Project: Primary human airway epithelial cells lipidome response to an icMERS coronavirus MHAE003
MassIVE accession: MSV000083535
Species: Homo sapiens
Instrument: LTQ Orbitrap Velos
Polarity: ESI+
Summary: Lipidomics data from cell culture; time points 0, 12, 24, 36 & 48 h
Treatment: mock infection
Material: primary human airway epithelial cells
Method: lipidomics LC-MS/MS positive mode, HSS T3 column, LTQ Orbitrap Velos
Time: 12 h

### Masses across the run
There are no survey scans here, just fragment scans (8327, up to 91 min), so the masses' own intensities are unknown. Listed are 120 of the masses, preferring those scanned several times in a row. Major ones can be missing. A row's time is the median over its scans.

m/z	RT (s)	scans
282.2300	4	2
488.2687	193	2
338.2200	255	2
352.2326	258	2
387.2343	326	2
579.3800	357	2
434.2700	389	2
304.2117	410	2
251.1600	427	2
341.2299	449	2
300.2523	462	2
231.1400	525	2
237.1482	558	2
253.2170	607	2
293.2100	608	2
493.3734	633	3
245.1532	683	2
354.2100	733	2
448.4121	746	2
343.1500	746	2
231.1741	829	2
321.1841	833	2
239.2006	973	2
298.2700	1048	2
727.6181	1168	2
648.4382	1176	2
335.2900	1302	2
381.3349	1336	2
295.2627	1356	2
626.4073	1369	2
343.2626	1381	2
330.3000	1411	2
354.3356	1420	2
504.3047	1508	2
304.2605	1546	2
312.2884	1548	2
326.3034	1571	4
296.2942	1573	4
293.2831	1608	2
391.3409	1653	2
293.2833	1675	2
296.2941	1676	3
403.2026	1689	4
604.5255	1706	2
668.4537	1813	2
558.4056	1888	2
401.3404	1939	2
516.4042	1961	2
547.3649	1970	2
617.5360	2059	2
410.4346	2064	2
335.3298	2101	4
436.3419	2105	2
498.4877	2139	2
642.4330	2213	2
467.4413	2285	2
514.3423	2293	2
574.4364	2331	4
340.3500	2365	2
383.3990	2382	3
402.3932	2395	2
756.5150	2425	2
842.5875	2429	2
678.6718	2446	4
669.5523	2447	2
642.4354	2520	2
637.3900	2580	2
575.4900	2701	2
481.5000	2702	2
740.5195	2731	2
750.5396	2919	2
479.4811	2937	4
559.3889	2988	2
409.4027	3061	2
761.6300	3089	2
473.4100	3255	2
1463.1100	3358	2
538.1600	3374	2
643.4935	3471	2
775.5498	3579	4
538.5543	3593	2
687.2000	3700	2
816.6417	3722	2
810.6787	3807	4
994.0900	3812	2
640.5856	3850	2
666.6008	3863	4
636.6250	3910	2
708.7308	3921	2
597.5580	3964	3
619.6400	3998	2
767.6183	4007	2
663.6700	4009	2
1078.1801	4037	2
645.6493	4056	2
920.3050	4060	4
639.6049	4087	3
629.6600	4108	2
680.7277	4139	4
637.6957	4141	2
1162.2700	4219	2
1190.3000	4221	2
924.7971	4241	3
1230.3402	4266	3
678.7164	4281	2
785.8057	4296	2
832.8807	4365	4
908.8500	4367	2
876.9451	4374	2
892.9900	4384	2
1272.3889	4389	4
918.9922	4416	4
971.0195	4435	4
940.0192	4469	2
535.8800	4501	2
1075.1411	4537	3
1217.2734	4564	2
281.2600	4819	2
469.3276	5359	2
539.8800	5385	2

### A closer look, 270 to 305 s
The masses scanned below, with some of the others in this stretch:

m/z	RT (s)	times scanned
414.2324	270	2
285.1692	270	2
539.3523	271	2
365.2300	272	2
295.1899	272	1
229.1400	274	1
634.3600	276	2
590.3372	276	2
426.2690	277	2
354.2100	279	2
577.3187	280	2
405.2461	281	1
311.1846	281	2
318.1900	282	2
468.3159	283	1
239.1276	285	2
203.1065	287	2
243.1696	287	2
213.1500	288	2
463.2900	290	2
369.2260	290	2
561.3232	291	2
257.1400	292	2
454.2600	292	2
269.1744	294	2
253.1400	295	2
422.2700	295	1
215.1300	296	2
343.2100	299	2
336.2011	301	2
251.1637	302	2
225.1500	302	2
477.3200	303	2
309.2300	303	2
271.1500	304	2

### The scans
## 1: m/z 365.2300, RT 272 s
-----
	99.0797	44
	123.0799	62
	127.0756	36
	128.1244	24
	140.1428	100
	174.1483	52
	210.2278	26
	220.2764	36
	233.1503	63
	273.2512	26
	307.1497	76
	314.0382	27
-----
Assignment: Low-mass fragments fit 140.1428 C9H18N+, 127.0756 C7H11O2+.

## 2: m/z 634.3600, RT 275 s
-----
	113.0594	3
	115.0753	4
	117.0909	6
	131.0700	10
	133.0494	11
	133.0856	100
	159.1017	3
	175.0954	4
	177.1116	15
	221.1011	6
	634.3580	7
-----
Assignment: Fragment formulas: 177.1116 C8H17O4+, 133.0856 C6H13O3+, 133.0494 C5H9O4+. C27H56NO15+; most likely C27H52O15 as [M+NH4]+. No structure assigned.
Possible structures for C27H52O15 [M+NH4]+ (probability):
- C=COCCOCCOCCOCCOCCOCCOCCOCCOCCOCCOCCOCCOC(=O)O (in silico), p=9%
- CC(=O)OCCOCCOCCOCCOCCOCCOCCOCCOCCOCCOCCOCCC(=O)O, p=3%
- C=COC(=O)OCCOCCOCCOCCOCCOCCOCCOCCOCCOCCOCCOCCO (in silico), p=3%
- other, p=85%

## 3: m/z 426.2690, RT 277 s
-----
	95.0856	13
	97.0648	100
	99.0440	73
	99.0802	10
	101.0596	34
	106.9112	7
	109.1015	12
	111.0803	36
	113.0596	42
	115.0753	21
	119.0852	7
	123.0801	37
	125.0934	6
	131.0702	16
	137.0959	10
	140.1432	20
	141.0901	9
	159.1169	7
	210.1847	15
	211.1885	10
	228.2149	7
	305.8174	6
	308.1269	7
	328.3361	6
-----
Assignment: Peaks explained: 123.0801 C8H11O+, 113.0596 C6H9O2+, 111.0803 C7H11O+, 101.0596 C5H9O2+, 99.0440 C5H7O2+, 97.0648 C6H9O+. Tentative composition C19H40NO9+.

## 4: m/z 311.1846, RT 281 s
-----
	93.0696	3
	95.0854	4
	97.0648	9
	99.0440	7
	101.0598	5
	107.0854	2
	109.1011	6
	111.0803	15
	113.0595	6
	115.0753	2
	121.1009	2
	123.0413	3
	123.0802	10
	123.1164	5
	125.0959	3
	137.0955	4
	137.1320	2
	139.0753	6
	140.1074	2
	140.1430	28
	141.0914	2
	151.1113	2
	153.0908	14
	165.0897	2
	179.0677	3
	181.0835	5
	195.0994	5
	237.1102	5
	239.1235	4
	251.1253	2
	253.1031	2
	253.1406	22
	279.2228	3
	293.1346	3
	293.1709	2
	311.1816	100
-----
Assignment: Low-mass fragments fit 140.1430 C9H18N+, 123.1164 C9H15+, 109.1011 C8H13+, 101.0598 C5H9O2+, 95.0854 C7H11+.

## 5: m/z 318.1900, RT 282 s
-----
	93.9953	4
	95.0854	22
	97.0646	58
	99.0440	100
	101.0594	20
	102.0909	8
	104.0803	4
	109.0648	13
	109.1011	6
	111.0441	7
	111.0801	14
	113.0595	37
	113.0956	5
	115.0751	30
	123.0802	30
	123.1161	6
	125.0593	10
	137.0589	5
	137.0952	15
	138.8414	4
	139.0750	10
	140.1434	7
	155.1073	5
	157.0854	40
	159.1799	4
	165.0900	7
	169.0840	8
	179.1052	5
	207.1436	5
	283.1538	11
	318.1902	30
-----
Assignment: Neutral losses: H2O + NH3 to 283.1538. Assigned ions: 99.0440 C5H7O2+, 97.0646 C6H9O+. C15H28NO6+; most likely C15H24O6 as [M+NH4]+. No structure assigned.

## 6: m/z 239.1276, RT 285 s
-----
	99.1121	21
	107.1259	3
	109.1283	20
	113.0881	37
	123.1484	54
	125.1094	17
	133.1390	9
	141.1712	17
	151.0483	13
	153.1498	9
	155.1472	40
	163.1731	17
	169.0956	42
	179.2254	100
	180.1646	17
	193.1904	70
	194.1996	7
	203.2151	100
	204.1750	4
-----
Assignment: The ion is C13H19O4+. A better scan would help confirm this. Some main peaks are unassigned, so the spectrum may be mixed.

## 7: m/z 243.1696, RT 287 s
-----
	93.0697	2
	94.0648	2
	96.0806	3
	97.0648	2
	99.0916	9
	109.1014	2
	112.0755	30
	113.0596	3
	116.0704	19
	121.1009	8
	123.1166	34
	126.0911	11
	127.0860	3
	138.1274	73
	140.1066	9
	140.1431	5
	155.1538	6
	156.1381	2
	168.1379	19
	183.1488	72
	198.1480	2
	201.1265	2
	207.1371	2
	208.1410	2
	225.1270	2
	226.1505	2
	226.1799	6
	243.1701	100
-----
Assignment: Neutral losses: C2H4O2 to 183.1488, C2H5NO2 to 168.1379. Assigned product ions: 183.1488 C10H19N2O+, 138.1274 C9H16N+. C12H23N2O3+; most likely C12H22N2O3 as [M+H]+. No structure assigned.

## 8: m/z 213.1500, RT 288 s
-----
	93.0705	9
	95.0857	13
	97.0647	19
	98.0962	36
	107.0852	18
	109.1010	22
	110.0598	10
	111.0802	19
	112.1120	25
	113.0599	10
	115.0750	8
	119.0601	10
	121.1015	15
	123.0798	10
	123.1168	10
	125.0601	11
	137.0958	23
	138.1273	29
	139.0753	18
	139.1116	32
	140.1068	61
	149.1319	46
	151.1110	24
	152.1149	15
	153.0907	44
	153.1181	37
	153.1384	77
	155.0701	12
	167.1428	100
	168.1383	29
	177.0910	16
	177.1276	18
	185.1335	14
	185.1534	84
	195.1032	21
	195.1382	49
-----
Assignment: Low-mass fragments fit 149.1319 C11H17+, 138.1273 C9H16N+, 121.1015 C9H13+, 109.1010 C8H13+, 107.0852 C8H11+.

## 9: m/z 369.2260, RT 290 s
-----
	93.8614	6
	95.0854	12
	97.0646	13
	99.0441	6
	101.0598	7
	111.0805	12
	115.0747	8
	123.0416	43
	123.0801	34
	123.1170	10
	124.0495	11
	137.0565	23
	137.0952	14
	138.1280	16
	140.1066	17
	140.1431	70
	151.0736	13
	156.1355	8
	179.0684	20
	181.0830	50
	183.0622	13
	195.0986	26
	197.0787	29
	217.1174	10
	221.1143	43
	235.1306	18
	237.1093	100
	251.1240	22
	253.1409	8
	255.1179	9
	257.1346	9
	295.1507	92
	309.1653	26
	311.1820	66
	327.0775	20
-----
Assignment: Low-mass fragments fit 140.1431 C9H18N+, 138.1280 C9H16N+, 124.0495 C5H6N3O+, 111.0805 C7H11O+, 95.0854 C7H11+.

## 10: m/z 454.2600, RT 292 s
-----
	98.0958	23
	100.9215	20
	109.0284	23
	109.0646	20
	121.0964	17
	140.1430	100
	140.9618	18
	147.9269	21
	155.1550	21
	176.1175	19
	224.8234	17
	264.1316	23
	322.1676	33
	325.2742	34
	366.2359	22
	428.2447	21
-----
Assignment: Low-mass fragments fit 140.1430 C9H18N+, 121.0964 C4H13N2O2+, 98.0958 C6H12N+.

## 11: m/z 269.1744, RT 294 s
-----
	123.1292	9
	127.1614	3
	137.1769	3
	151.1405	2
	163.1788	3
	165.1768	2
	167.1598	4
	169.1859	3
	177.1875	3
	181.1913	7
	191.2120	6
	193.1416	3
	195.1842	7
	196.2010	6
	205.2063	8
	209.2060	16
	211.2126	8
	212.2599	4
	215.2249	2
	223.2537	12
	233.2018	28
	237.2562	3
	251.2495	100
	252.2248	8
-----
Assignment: The ion is C15H25O4+. A better scan would help confirm this. Some main peaks are unassigned, so the spectrum may be mixed.

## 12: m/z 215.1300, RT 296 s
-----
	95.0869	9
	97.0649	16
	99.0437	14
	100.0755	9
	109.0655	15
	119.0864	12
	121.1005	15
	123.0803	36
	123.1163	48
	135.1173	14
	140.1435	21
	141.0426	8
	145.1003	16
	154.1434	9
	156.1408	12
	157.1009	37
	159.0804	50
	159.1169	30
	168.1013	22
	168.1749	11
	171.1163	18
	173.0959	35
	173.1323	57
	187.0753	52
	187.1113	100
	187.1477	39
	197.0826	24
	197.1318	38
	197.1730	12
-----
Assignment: Low-mass fragments fit 173.1323 C13H17+, 159.1169 C12H15+, 157.1009 C12H13+, 140.1435 C9H18N+, 123.1163 C9H15+.

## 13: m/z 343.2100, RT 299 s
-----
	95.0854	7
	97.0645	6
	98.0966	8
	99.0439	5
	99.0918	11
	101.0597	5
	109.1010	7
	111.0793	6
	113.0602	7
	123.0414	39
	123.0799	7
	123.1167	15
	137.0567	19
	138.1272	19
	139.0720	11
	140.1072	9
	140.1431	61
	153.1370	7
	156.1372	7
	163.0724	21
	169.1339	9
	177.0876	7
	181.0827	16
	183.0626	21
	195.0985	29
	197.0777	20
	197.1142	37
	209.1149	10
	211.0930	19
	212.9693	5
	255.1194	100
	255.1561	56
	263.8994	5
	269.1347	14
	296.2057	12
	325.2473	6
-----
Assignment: Low-mass fragments fit 140.1431 C9H18N+, 140.1072 C8H14NO+, 138.1272 C9H16N+, 123.1167 C9H15+, 99.0918 C5H11N2+.

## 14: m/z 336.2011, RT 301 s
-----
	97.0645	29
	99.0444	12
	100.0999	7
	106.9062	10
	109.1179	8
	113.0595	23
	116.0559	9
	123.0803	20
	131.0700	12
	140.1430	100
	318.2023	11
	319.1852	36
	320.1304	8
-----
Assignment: Low-mass fragments fit 140.1430 C9H18N+, 99.0444 C5H7O2+.

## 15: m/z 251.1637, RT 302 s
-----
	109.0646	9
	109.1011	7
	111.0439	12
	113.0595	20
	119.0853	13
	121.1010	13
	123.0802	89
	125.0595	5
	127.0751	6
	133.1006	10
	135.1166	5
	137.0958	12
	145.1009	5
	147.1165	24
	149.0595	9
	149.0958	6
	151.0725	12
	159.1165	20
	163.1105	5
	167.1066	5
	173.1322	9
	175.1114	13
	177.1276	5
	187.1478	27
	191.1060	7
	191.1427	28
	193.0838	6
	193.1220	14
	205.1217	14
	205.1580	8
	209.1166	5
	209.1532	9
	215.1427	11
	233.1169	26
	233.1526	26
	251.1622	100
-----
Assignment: Peaks explained: 191.1427 C13H19O+, 123.0802 C8H11O+. The ion is C15H23O3+.

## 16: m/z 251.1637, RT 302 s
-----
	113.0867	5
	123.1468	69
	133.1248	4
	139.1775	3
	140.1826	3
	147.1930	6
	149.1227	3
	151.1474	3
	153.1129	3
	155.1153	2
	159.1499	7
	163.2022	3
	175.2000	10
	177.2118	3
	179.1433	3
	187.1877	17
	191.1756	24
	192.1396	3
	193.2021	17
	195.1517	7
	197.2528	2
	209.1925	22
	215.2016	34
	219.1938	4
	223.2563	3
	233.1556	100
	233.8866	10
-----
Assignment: The ion is C15H23O3+. A better scan would help confirm this. Some main peaks are unassigned, so the spectrum may be mixed.

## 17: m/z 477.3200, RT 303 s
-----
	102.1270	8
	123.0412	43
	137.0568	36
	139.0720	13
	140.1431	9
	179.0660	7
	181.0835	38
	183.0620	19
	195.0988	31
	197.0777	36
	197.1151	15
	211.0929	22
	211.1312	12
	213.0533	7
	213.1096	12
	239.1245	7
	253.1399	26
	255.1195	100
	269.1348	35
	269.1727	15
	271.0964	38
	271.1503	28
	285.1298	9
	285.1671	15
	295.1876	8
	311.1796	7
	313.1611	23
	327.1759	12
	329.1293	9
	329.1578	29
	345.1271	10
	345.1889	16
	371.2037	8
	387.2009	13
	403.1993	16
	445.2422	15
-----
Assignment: Tentative composition C28H45O6+. A better scan would help confirm this. Some main peaks are unassigned, so the spectrum may be mixed.

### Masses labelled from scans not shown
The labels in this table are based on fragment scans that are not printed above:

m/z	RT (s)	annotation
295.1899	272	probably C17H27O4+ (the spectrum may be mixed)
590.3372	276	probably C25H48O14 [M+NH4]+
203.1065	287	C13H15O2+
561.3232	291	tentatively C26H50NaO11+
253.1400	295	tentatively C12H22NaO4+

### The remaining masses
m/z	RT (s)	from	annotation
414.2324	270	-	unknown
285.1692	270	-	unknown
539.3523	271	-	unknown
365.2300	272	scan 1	unknown
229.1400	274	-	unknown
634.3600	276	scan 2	probably C27H52O15 [M+NH4]+
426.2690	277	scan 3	tentatively C19H40NO9+
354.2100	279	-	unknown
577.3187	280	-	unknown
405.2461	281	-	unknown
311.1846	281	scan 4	unknown
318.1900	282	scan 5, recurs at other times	probably C15H24O6 [M+NH4]+ (perhaps background, or a peak's tail)
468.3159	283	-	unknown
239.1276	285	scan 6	probably C13H19O4+ (the spectrum may be mixed)
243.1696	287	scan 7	probably C12H22N2O3 [M+H]+
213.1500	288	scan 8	unknown
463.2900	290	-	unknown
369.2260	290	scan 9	unknown
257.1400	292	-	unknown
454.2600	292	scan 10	unknown
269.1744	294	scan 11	probably C15H25O4+ (the spectrum may be mixed)
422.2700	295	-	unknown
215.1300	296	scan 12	unknown
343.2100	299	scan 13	unknown
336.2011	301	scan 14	unknown
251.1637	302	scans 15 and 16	C15H23O3+
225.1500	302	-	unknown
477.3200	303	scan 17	tentatively C28H45O6+ (the spectrum may be mixed)
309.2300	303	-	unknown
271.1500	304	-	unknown